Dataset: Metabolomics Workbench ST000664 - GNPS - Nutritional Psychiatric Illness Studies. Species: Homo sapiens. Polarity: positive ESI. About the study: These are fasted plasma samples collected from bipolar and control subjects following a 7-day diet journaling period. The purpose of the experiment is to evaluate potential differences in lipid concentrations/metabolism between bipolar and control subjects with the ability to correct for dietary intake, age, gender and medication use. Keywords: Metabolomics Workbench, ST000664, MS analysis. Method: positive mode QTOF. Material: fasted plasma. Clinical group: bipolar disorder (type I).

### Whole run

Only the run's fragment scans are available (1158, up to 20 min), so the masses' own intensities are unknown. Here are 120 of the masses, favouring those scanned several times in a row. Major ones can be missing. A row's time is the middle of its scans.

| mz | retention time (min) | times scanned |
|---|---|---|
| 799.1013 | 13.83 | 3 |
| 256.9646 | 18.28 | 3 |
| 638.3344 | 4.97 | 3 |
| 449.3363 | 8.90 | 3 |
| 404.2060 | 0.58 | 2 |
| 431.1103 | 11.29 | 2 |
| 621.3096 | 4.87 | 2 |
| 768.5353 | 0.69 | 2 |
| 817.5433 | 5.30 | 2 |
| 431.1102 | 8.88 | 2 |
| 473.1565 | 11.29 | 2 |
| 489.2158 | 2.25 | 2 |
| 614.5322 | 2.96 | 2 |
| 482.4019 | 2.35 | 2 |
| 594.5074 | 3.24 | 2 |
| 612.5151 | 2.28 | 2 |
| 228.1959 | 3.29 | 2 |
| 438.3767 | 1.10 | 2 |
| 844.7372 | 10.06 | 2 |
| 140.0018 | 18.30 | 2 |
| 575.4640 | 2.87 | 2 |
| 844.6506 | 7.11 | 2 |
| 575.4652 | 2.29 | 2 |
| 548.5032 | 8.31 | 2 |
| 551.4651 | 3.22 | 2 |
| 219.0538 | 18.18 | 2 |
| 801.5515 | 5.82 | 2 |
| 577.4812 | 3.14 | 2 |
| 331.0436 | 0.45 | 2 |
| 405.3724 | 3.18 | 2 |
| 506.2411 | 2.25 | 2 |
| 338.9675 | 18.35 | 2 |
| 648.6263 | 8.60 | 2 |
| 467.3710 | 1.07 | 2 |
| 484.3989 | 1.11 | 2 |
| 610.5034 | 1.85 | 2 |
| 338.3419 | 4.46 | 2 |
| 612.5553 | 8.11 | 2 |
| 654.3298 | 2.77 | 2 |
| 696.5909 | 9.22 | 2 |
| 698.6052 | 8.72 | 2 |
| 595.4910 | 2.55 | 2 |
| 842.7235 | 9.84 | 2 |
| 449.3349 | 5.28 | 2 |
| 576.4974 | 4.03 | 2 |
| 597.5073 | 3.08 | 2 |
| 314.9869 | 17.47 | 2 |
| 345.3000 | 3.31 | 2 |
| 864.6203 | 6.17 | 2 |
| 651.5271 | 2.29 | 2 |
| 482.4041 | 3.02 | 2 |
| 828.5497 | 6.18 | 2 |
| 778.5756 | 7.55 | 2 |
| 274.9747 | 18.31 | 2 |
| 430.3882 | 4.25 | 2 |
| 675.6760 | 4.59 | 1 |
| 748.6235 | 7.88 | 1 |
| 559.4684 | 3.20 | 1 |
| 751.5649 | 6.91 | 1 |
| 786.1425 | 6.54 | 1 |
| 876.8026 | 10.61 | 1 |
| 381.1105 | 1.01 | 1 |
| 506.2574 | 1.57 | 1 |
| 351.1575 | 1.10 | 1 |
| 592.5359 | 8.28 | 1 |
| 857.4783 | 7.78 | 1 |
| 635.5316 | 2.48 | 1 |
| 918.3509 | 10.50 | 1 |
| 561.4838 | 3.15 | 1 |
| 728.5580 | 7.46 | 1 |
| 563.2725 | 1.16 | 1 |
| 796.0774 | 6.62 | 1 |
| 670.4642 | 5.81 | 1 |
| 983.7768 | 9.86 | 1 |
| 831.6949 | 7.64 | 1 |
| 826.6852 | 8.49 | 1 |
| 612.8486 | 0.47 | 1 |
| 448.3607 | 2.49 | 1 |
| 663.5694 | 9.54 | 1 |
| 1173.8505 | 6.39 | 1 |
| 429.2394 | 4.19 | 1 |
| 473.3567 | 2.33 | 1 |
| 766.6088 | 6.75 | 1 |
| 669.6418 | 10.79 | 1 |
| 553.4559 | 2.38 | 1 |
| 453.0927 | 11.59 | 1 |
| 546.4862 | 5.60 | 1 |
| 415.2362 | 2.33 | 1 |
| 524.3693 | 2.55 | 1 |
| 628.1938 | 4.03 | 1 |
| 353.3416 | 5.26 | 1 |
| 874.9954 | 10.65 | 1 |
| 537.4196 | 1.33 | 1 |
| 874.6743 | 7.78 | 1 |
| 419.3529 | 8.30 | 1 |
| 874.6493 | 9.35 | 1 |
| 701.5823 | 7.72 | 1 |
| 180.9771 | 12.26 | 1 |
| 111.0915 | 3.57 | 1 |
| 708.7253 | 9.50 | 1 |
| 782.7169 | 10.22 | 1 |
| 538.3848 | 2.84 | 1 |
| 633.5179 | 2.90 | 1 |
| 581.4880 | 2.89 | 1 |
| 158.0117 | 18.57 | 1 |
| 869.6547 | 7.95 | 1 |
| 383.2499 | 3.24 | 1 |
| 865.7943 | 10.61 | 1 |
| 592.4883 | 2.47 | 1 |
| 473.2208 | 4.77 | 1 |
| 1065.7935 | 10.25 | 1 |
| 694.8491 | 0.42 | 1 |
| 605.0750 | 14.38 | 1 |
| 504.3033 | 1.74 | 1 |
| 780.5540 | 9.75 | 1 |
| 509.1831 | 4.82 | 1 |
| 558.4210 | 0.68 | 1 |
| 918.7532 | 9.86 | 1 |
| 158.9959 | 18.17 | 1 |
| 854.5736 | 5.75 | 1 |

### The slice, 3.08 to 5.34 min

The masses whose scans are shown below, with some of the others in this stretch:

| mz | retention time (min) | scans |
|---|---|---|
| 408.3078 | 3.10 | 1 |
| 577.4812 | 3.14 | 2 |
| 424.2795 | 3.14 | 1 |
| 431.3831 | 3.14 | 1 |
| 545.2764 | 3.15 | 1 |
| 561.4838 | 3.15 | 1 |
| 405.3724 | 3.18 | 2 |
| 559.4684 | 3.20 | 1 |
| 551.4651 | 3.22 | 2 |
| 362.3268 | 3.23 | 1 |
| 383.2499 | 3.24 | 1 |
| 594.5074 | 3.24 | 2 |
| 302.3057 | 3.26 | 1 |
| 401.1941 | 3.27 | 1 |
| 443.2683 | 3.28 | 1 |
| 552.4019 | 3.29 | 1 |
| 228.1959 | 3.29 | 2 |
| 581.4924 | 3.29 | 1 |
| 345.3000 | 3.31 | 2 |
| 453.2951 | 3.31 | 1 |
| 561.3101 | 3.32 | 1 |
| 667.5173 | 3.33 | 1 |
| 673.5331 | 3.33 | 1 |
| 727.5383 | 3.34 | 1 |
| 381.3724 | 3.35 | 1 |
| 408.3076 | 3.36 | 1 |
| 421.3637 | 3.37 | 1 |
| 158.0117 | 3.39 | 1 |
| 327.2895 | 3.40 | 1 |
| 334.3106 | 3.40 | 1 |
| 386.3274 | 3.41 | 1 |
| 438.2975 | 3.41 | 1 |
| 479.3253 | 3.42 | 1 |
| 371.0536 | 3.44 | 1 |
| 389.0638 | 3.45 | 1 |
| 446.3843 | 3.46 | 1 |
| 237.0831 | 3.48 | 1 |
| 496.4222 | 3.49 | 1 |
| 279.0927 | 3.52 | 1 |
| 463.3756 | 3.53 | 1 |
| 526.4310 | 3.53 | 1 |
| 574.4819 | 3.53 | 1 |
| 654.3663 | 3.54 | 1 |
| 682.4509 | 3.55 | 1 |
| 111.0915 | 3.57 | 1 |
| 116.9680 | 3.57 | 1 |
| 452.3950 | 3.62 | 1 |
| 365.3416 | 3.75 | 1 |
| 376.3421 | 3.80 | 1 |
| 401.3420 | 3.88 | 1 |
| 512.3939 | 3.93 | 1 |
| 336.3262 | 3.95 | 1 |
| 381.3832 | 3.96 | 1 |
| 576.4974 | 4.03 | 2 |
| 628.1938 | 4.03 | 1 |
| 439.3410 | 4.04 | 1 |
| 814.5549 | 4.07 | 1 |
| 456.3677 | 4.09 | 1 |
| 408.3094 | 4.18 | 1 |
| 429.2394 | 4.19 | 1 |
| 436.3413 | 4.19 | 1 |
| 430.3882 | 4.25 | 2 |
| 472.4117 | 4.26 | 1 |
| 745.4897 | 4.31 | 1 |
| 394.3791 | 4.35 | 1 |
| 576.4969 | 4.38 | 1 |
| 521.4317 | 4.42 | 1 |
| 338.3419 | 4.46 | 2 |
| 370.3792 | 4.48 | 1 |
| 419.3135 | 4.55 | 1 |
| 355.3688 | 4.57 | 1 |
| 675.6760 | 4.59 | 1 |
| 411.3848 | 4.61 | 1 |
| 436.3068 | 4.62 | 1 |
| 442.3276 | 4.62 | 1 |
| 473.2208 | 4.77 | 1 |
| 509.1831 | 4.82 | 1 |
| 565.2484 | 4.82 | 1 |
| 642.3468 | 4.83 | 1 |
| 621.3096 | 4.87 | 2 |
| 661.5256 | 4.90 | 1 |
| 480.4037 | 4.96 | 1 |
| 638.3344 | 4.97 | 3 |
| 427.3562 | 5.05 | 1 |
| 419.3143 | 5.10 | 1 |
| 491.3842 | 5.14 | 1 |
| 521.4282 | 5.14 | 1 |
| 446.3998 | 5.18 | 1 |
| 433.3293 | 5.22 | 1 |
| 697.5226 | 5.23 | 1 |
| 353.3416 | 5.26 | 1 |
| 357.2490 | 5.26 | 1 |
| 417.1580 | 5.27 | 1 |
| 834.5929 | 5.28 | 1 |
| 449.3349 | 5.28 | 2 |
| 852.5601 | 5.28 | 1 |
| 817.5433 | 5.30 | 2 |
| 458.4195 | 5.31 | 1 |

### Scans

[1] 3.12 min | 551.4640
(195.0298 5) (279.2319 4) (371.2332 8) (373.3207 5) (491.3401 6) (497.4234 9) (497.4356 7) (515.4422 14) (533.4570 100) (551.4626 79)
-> Mass differences fit H2O to 533.4570. Tentative formulas, best first: C34H63O5+ 0.81; C32H64NaO5+ 0.14. If right, neutral C34H62O5, [M+H]+. Assuming C34H63O5+: fragment formulas: 533.4570 C34H61O4+, 497.4356 C34H57O2+, 497.4234 C30H57O5+, 279.2319 C18H31O2+. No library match.

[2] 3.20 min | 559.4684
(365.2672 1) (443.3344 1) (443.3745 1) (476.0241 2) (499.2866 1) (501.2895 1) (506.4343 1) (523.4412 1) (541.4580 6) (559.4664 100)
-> Mass differences fit H2O to 541.4580. Tentative formulas, best first: C31H63N2O6+ 0.35. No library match.

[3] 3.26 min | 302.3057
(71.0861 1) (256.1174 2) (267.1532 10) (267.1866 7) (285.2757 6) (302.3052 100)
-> Ion formula C18H40NO2+; adduct and structure open.

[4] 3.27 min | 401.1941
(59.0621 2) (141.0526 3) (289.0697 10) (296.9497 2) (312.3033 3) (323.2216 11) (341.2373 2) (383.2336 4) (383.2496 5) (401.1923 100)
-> Tentative composition C21H30NaO6+. This scan alone may not settle the call.

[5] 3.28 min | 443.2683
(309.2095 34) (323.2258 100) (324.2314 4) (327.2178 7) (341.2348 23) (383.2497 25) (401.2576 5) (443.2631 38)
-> Mass differences fit C2H4O2 to 383.2497. Tentative formulas, best first: C29H35N2O2+ 0.47; C20H45O6P2+ 0.13. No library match.

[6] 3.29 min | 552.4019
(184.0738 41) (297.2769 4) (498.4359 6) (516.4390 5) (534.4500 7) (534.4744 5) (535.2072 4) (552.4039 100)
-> Tentatively the lipid PC O-20:0 (C28H58NO7P, [M+H]+). (p = 0.59).
Assigned peaks: 552.4039 = C28H59NO7P+ precursor; 184.0738 = C5H15NO4P+

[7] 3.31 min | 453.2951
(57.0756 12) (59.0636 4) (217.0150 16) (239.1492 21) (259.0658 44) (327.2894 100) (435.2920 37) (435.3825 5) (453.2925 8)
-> Tentative composition C22H46O7P+. This scan alone may not settle the call.

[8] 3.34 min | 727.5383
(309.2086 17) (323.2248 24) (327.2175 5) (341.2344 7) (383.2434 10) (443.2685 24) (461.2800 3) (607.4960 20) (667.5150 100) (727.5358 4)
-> Tentative formulas, best first: C40H76N2O7P+ 0.24. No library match.

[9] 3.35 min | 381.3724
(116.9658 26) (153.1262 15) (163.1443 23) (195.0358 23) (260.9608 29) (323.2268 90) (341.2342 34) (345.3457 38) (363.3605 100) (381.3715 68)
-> Tentative composition C25H49O2+. This scan alone may not settle the call.

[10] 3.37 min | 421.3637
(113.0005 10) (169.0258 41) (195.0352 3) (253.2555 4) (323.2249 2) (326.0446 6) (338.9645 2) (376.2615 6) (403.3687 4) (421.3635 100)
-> Ion formula C25H50NaO3+; adduct and structure open. This ion alone may not settle the call.

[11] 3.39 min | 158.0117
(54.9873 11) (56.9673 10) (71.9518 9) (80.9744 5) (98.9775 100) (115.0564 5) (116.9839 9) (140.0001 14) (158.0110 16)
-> Likely inorganic or metal-containing ion. (p = 0.80)

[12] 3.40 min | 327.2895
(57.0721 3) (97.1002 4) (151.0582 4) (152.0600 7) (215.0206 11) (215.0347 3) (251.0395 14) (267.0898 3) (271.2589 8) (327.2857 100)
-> No confident formula. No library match.

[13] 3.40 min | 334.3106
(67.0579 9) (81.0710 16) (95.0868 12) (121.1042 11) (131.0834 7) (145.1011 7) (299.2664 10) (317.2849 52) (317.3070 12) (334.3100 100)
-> Tentative composition C22H40NO+. This scan alone may not settle the call. (p = 0.90).
Assigned peaks: 334.3100 = C22H40NO+ precursor; 317.3070 = C22H39N+•; 317.2849 = C22H37O+ (loss of NH3); 145.1011 = C11H13+; 81.0710 = C6H9+

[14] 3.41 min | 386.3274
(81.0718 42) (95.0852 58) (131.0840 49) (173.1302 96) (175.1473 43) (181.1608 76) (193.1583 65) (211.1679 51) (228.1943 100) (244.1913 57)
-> Fragments with one fitting formula: 95.0852 C7H11+. No confident formula. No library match.

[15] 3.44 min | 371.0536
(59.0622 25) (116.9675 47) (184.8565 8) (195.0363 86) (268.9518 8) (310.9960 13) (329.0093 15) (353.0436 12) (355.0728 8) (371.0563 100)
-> Likely metal adduct ion. (p = 0.78)

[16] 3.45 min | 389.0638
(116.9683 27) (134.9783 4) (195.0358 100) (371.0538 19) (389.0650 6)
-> Possibly a dimer of the ion at 195.0358. Mass differences fit H2O to 371.0538. No confident formula. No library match.

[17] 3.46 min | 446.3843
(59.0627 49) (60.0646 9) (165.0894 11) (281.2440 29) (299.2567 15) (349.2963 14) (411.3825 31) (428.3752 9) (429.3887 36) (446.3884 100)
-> Mass differences fit H2O to 428.3752. No confident formula. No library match.

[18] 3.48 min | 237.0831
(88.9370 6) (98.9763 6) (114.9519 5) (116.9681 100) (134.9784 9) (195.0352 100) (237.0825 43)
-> Likely inorganic or metal-containing ion. (p = 0.93)

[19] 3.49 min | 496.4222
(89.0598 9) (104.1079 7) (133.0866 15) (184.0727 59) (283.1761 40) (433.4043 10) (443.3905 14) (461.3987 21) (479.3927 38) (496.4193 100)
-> Fragments with one fitting formula: 133.0866 C6H13O3+, 104.1079 C5H14NO+, 89.0598 C4H9O2+. No confident formula. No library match.

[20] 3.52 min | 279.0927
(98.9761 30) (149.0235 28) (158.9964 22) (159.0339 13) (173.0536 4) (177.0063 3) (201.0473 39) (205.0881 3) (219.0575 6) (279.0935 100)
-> [M+H]+ of C18H15OP: Triphenylphosphine oxide, O=P(c1ccccc1)(c1ccccc1)c1ccccc1, or an isomer much like it.

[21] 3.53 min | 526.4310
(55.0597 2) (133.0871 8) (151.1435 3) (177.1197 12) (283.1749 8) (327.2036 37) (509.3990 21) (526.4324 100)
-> Ion C27H60NO8+, likely [M+NH4]+ of C27H56O8; structure open. (p = 0.92).
Possible structures for C27H56O8 [M+NH4]+ (probability): CCCCCCCCCCCCCOCCOCCOCCOCCOCCOCCOCCO (0.20); CCCCCCCCCCCC(C)OCCOCCOCCOCCOCCOCCOCCO (in silico) (0.07); CC(C)CCCCCCCCCCOCCOCCOCCOCCOCCOCCOCCO (0.04); none of these (0.69)
Assigned peaks: 526.4324 = C27H60NO8+ precursor; 327.2036 = C14H31O8+ (loss of C13H29N); 283.1749 = C12H27O7+

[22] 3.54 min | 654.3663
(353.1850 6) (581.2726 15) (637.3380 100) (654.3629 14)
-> Tentative formulas, best first: C37H52NO9+ 0.10. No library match.

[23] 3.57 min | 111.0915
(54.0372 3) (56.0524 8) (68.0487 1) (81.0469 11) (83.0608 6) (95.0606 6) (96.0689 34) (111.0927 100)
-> Ion formula C6H11N2+; adduct and structure open. (p = 1.00).
Assigned peaks: 111.0927 = C6H11N2+ precursor; 95.0606 = C5H7N2+ (loss of CH4); 83.0608 = C4H7N2+ (loss of C2H4)

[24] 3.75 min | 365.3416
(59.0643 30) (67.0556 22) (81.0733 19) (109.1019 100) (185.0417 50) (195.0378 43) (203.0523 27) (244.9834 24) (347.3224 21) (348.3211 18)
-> Tentative composition C24H45O2+.

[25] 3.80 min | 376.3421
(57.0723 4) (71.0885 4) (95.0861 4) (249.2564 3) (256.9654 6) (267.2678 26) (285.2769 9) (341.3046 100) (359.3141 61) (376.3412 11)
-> Ion C21H46NO4+, likely [M+NH4]+ of C21H42O4; structure open. (p = 1.00).
Assigned peaks: 376.3412 = C21H46NO4+ precursor; 359.3141 = C21H43O4+ (loss of NH3); 341.3046 = C21H41O3+ (loss of H2O + NH3); 267.2678 = C18H35O+

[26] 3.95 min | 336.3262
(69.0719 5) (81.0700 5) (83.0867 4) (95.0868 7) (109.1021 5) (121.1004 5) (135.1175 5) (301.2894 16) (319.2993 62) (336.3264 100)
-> Ion formula C22H42NO+; adduct and structure open. (p = 0.99).
Assigned peaks: 336.3264 = C22H42NO+ precursor; 319.2993 = C22H39O+ (loss of NH3); 301.2894 = C22H37+ (loss of H2O + NH3); 135.1175 = C10H15+; 121.1004 = C9H13+; 109.1021 = C8H13+; 83.0867 = C6H11+; 81.0700 = C6H9+

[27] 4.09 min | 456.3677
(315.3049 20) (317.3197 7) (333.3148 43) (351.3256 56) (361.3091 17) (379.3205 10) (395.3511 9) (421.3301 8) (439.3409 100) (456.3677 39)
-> Ion C26H50NO5+, likely [M+NH4]+ of C26H46O5; structure open. (p = 0.99). Likely class: Fatty Acyls.
Possible structures for C26H46O5 [M+NH4]+ (probability): CCCCCCCCCCCCCCCCCC=C1CC(CO)(COC(C)=O)OC1=O (0.46); none of these (0.54)
Assigned peaks: 456.3677 = C26H50NO5+ precursor; 439.3409 = C26H47O5+ (loss of NH3); 421.3301 = C26H45O4+ (loss of H2O + NH3); 395.3511 = C25H47O3+ (loss of CH3NO2); 379.3205 = C24H43O3+ (loss of C2H7NO2); 361.3091 = C24H41O2+; 351.3256 = C23H43O2+ (loss of C3H7NO3); 333.3148 = C23H41O+ (loss of C3H9NO4); 317.3197 = C23H41+ (loss of C3H9NO5); 315.3049 = C23H39+

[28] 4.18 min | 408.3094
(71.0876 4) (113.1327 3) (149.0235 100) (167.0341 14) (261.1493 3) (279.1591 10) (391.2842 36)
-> Ion C24H42NO4+, likely [M+NH4]+ of C24H38O4; structure open. (p = 0.87).
Assigned peaks: 391.2842 = C24H39O4+ (loss of NH3); 279.1591 = C16H23O4+ (loss of C8H19N); 167.0341 = C8H7O4+; 149.0235 = C8H5O3+

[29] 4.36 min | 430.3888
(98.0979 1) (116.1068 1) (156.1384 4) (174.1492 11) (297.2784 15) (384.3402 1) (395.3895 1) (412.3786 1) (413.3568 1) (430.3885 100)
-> Ion C25H52NO4+, likely [M+H]+ of C25H51NO4; structure open. (p = 0.98). Likely class: Fatty Acyls.
Possible structures for C25H51NO4 [M+H]+ (probability): CCCCCCCCCCCCCCCC(=O)OC(C)CN(CC(C)O)CC(C)O (in silico) (0.17); none of these (0.83)
Assigned peaks: 430.3885 = C25H52NO4+ precursor; 412.3786 = C25H50NO3+ (loss of H2O); 297.2784 = C19H37O2+ (loss of C6H15NO2); 174.1492 = C9H20NO2+; 156.1384 = C9H18NO+; 116.1068 = C6H14NO+

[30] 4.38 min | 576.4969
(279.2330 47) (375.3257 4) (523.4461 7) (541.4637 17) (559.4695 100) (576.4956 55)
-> Ion C36H66NO4+, likely [M+NH4]+ of C36H62O4; structure open. (p = 0.98).
Assigned peaks: 576.4956 = C36H66NO4+ precursor; 559.4695 = C36H63O4+ (loss of NH3); 541.4637 = C36H61O3+ (loss of H2O + NH3); 279.2330 = C18H31O2+

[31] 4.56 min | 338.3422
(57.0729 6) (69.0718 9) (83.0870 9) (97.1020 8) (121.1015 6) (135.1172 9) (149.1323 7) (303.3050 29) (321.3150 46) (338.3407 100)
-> Ion formula C22H44NO+; adduct and structure open. (p = 1.00). Likely class: Fatty Acyls.
Assigned peaks: 338.3407 = C22H44NO+ precursor; 321.3150 = C22H41O+ (loss of NH3); 303.3050 = C22H39+ (loss of H2O + NH3); 149.1323 = C11H17+; 135.1172 = C10H15+; 121.1015 = C9H13+; 97.1020 = C7H13+

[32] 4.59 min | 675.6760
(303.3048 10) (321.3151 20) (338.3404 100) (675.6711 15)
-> Ion formula C44H87N2O2+; adduct and structure open. (p = 0.98). Likely class: Fatty Acyls.
Assigned peaks: 675.6711 = C44H87N2O2+ precursor; 338.3404 = C22H44NO+; 321.3151 = C22H41O+; 303.3048 = C22H39+

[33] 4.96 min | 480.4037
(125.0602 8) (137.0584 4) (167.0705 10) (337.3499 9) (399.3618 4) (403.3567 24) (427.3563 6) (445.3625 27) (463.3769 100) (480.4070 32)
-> Ion C29H54NO4+, likely [M+NH4]+ of C29H50O4; structure open. (p = 0.97).
Possible structures for C29H50O4 [M+NH4]+ (probability): Alpha-Tocospiro A, CC(=O)C1(O)C(C)=C(C)C(=O)C12CCC(C)(CCCC(C)CCCC(C)CCCC(C)C)O2 (0.37); CC(=O)C12OC(C)(CCCC(C)CCCC(C)CCCC(C)C)CCC1(O)C(=O)C(C)=C2C (0.15); none of these (0.48)
Assigned peaks: 480.4070 = C29H54NO4+ precursor; 463.3769 = C29H51O4+ (loss of NH3); 427.3563 = C29H47O2+ (loss of 2 H2O + NH3); 403.3567 = C27H47O2+ (loss of C2H7NO2); 399.3618 = C28H47O+; 167.0705 = C9H11O3+; 125.0602 = C7H9O2+

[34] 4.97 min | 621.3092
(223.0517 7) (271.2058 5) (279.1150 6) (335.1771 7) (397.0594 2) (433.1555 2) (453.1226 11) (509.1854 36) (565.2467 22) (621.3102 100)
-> Ion C33H51O7P2+, likely [M+H]+ of C33H50O7P2; structure open. (p = 0.94). Likely class: Benzene and substituted derivatives.
Assigned peaks: 621.3102 = C33H51O7P2+ precursor; 565.2467 = C29H43O7P2+ (loss of C4H8); 509.1854 = C25H35O7P2+ (loss of C8H16); 453.1226 = C21H27O7P2+ (loss of C12H24); 433.1555 = C19H31O7P2+ (loss of C14H20); 397.0594 = C17H19O7P2+; 279.1150 = C15H20O3P+; 271.2058 = C19H27O+; 223.0517 = C11H12O3P+

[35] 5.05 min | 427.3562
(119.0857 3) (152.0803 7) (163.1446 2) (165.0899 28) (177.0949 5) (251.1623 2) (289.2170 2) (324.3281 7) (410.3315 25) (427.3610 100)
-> Mass differences fit NH3 to 410.3315. Fragments with one fitting formula: 119.0857 C9H11+. No confident formula. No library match.

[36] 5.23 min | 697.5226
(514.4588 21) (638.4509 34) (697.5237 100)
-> [M+Na]+ of SM 32:1;O2, C37H75N2O6P. (p = 0.97).
Assigned peaks: 697.5237 = C37H75N2NaO6P+ precursor; 638.4509 = C34H66NNaO6P+ (loss of C3H9N); 514.4588 = C32H61NNaO2+ (loss of C5H14NO4P)

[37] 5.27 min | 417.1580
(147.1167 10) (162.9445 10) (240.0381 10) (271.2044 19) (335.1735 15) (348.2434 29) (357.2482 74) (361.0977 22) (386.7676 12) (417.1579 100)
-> Tentative composition C19H31O6P2+.

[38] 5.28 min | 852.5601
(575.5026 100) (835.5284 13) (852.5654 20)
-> Fragments are those of a phosphatidylinositol. Mass fits PI 34:2, C43H79O13P, as [M+NH4]+.
Assigned peaks: 852.5654 = C43H83NO13P+ precursor; 575.5026 = C37H67O4+

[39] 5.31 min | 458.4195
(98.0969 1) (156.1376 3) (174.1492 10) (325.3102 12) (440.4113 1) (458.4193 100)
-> Ion C27H56NO4+, likely [M+H]+ of C27H55NO4; structure open. (p = 0.94).
Possible structures for C27H55NO4 [M+H]+ (probability): CCCCCCCCCCCCCCCCCC(=O)OC(C)CN(CC(C)O)CC(C)O (in silico) (0.10); none of these (0.90)
Assigned peaks: 458.4193 = C27H56NO4+ precursor; 440.4113 = C27H54NO3+ (loss of H2O); 325.3102 = C21H41O2+ (loss of C6H15NO2); 174.1492 = C9H20NO2+; 156.1376 = C9H18NO+; 98.0969 = C6H12N+

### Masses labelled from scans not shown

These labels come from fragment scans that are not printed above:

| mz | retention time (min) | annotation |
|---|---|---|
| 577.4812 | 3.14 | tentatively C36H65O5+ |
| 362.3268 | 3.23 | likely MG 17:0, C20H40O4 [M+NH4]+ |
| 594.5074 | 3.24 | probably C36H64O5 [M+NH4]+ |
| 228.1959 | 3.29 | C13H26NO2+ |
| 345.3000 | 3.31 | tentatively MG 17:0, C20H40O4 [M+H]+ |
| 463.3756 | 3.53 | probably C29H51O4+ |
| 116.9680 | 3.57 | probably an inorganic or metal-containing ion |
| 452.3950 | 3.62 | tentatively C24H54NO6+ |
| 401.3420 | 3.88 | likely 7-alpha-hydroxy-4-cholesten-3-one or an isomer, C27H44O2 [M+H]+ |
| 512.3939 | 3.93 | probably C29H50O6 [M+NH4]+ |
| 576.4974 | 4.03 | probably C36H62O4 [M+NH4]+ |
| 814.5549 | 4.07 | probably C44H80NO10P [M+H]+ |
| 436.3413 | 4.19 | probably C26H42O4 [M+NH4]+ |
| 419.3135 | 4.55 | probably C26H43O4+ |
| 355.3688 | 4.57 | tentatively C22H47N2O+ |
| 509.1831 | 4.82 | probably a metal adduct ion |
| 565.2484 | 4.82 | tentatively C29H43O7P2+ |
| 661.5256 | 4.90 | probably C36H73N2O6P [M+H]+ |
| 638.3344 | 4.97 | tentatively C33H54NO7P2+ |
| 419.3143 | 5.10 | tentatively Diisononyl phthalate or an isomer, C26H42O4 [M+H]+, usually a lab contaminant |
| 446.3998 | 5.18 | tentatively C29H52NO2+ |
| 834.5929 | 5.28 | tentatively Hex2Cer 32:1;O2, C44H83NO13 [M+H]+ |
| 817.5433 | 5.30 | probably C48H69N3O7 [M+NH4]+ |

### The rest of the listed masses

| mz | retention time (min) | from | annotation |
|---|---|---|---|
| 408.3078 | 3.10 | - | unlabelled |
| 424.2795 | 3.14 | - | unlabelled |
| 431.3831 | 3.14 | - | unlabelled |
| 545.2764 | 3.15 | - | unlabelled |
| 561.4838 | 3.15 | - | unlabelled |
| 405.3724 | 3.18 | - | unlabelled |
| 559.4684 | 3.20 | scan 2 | unlabelled |
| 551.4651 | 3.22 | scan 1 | unlabelled |
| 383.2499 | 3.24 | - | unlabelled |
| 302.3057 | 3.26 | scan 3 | probably C18H40NO2+ |
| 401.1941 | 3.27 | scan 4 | tentatively C21H30NaO6+ |
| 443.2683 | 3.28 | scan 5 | unlabelled |
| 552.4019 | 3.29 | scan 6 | tentatively PC O-20:0, C28H58NO7P [M+H]+ |
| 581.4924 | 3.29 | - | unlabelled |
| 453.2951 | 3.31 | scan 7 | tentatively C22H46O7P+ |
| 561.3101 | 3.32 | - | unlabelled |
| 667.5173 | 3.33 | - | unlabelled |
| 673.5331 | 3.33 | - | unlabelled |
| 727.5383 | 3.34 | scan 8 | unlabelled |
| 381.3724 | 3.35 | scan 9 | tentatively C25H49O2+ |
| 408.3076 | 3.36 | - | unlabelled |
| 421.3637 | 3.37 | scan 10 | probably C25H50NaO3+ |
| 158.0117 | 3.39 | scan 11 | probably an inorganic or metal-containing ion |
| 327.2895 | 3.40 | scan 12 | unlabelled |
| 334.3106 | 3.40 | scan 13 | tentatively C22H40NO+ |
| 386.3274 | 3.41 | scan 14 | unlabelled |
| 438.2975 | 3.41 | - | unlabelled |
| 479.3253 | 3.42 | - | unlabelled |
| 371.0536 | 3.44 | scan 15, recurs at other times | probably a metal adduct ion (perhaps background, or a peak's tail) |
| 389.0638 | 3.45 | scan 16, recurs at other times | unlabelled (perhaps background, or a peak's tail) |
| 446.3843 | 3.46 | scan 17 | unlabelled |
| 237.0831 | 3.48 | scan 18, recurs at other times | probably an inorganic or metal-containing ion (perhaps background, or a peak's tail) |
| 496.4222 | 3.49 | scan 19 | unlabelled |
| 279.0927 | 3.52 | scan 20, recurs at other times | likely Triphenylphosphine oxide or an isomer, C18H15OP [M+H]+, usually a lab contaminant (perhaps background, or a peak's tail) |
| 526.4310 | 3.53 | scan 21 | probably C27H56O8 [M+NH4]+ |
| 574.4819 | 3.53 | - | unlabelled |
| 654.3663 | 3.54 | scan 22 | unlabelled |
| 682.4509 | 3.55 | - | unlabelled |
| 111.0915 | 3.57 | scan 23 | C6H11N2+ |
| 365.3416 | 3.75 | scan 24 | tentatively C24H45O2+ |
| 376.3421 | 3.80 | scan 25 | probably C21H42O4 [M+NH4]+ |
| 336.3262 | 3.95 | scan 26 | C22H42NO+ |
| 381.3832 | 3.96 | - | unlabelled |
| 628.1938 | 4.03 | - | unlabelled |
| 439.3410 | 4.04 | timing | probably [M+H]+ of the molecule that gives 456.3677 (C26H46O5) |
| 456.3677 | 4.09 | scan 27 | probably C26H46O5 [M+NH4]+ |
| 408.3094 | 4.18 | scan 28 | probably C24H38O4 [M+NH4]+ |
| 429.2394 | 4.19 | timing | probably [M+K]+ of the molecule that gives 408.3094 (C24H38O4) |
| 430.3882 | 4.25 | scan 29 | probably C25H51NO4 [M+H]+ |
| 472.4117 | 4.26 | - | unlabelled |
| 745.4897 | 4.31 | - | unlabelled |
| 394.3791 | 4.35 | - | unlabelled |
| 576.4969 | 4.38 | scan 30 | probably C36H62O4 [M+NH4]+ |
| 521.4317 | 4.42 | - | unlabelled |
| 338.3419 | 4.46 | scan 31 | C22H44NO+ |
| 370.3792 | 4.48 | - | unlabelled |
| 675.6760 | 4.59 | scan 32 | C44H87N2O2+ |
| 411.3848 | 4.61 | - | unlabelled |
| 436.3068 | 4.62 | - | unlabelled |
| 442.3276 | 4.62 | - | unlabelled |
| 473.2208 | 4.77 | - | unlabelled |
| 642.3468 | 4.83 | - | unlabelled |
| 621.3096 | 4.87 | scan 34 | probably C33H50O7P2 [M+H]+ |
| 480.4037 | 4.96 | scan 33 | probably C29H50O4 [M+NH4]+ |
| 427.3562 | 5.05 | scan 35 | unlabelled |
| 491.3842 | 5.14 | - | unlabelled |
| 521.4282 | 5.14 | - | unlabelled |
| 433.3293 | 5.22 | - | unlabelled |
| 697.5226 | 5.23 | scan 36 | SM 32:1;O2, C37H75N2O6P [M+Na]+ |
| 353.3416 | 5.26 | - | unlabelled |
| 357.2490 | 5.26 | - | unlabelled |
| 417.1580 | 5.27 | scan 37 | tentatively C19H31O6P2+ |
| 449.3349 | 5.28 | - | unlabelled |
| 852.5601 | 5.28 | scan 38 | PI 34:2, C43H79O13P [M+NH4]+ |
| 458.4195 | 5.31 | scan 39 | probably C27H55NO4 [M+H]+ |

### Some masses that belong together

- At 4.09 min, 2 masses probably come from one molecule, C26H46O5: 456.3677 [M+NH4]+ and 439.3410 [M+H]+.
- At 4.18 min, 2 masses probably come from one molecule, C24H38O4: 408.3094 [M+NH4]+ and 429.2394 [M+K]+.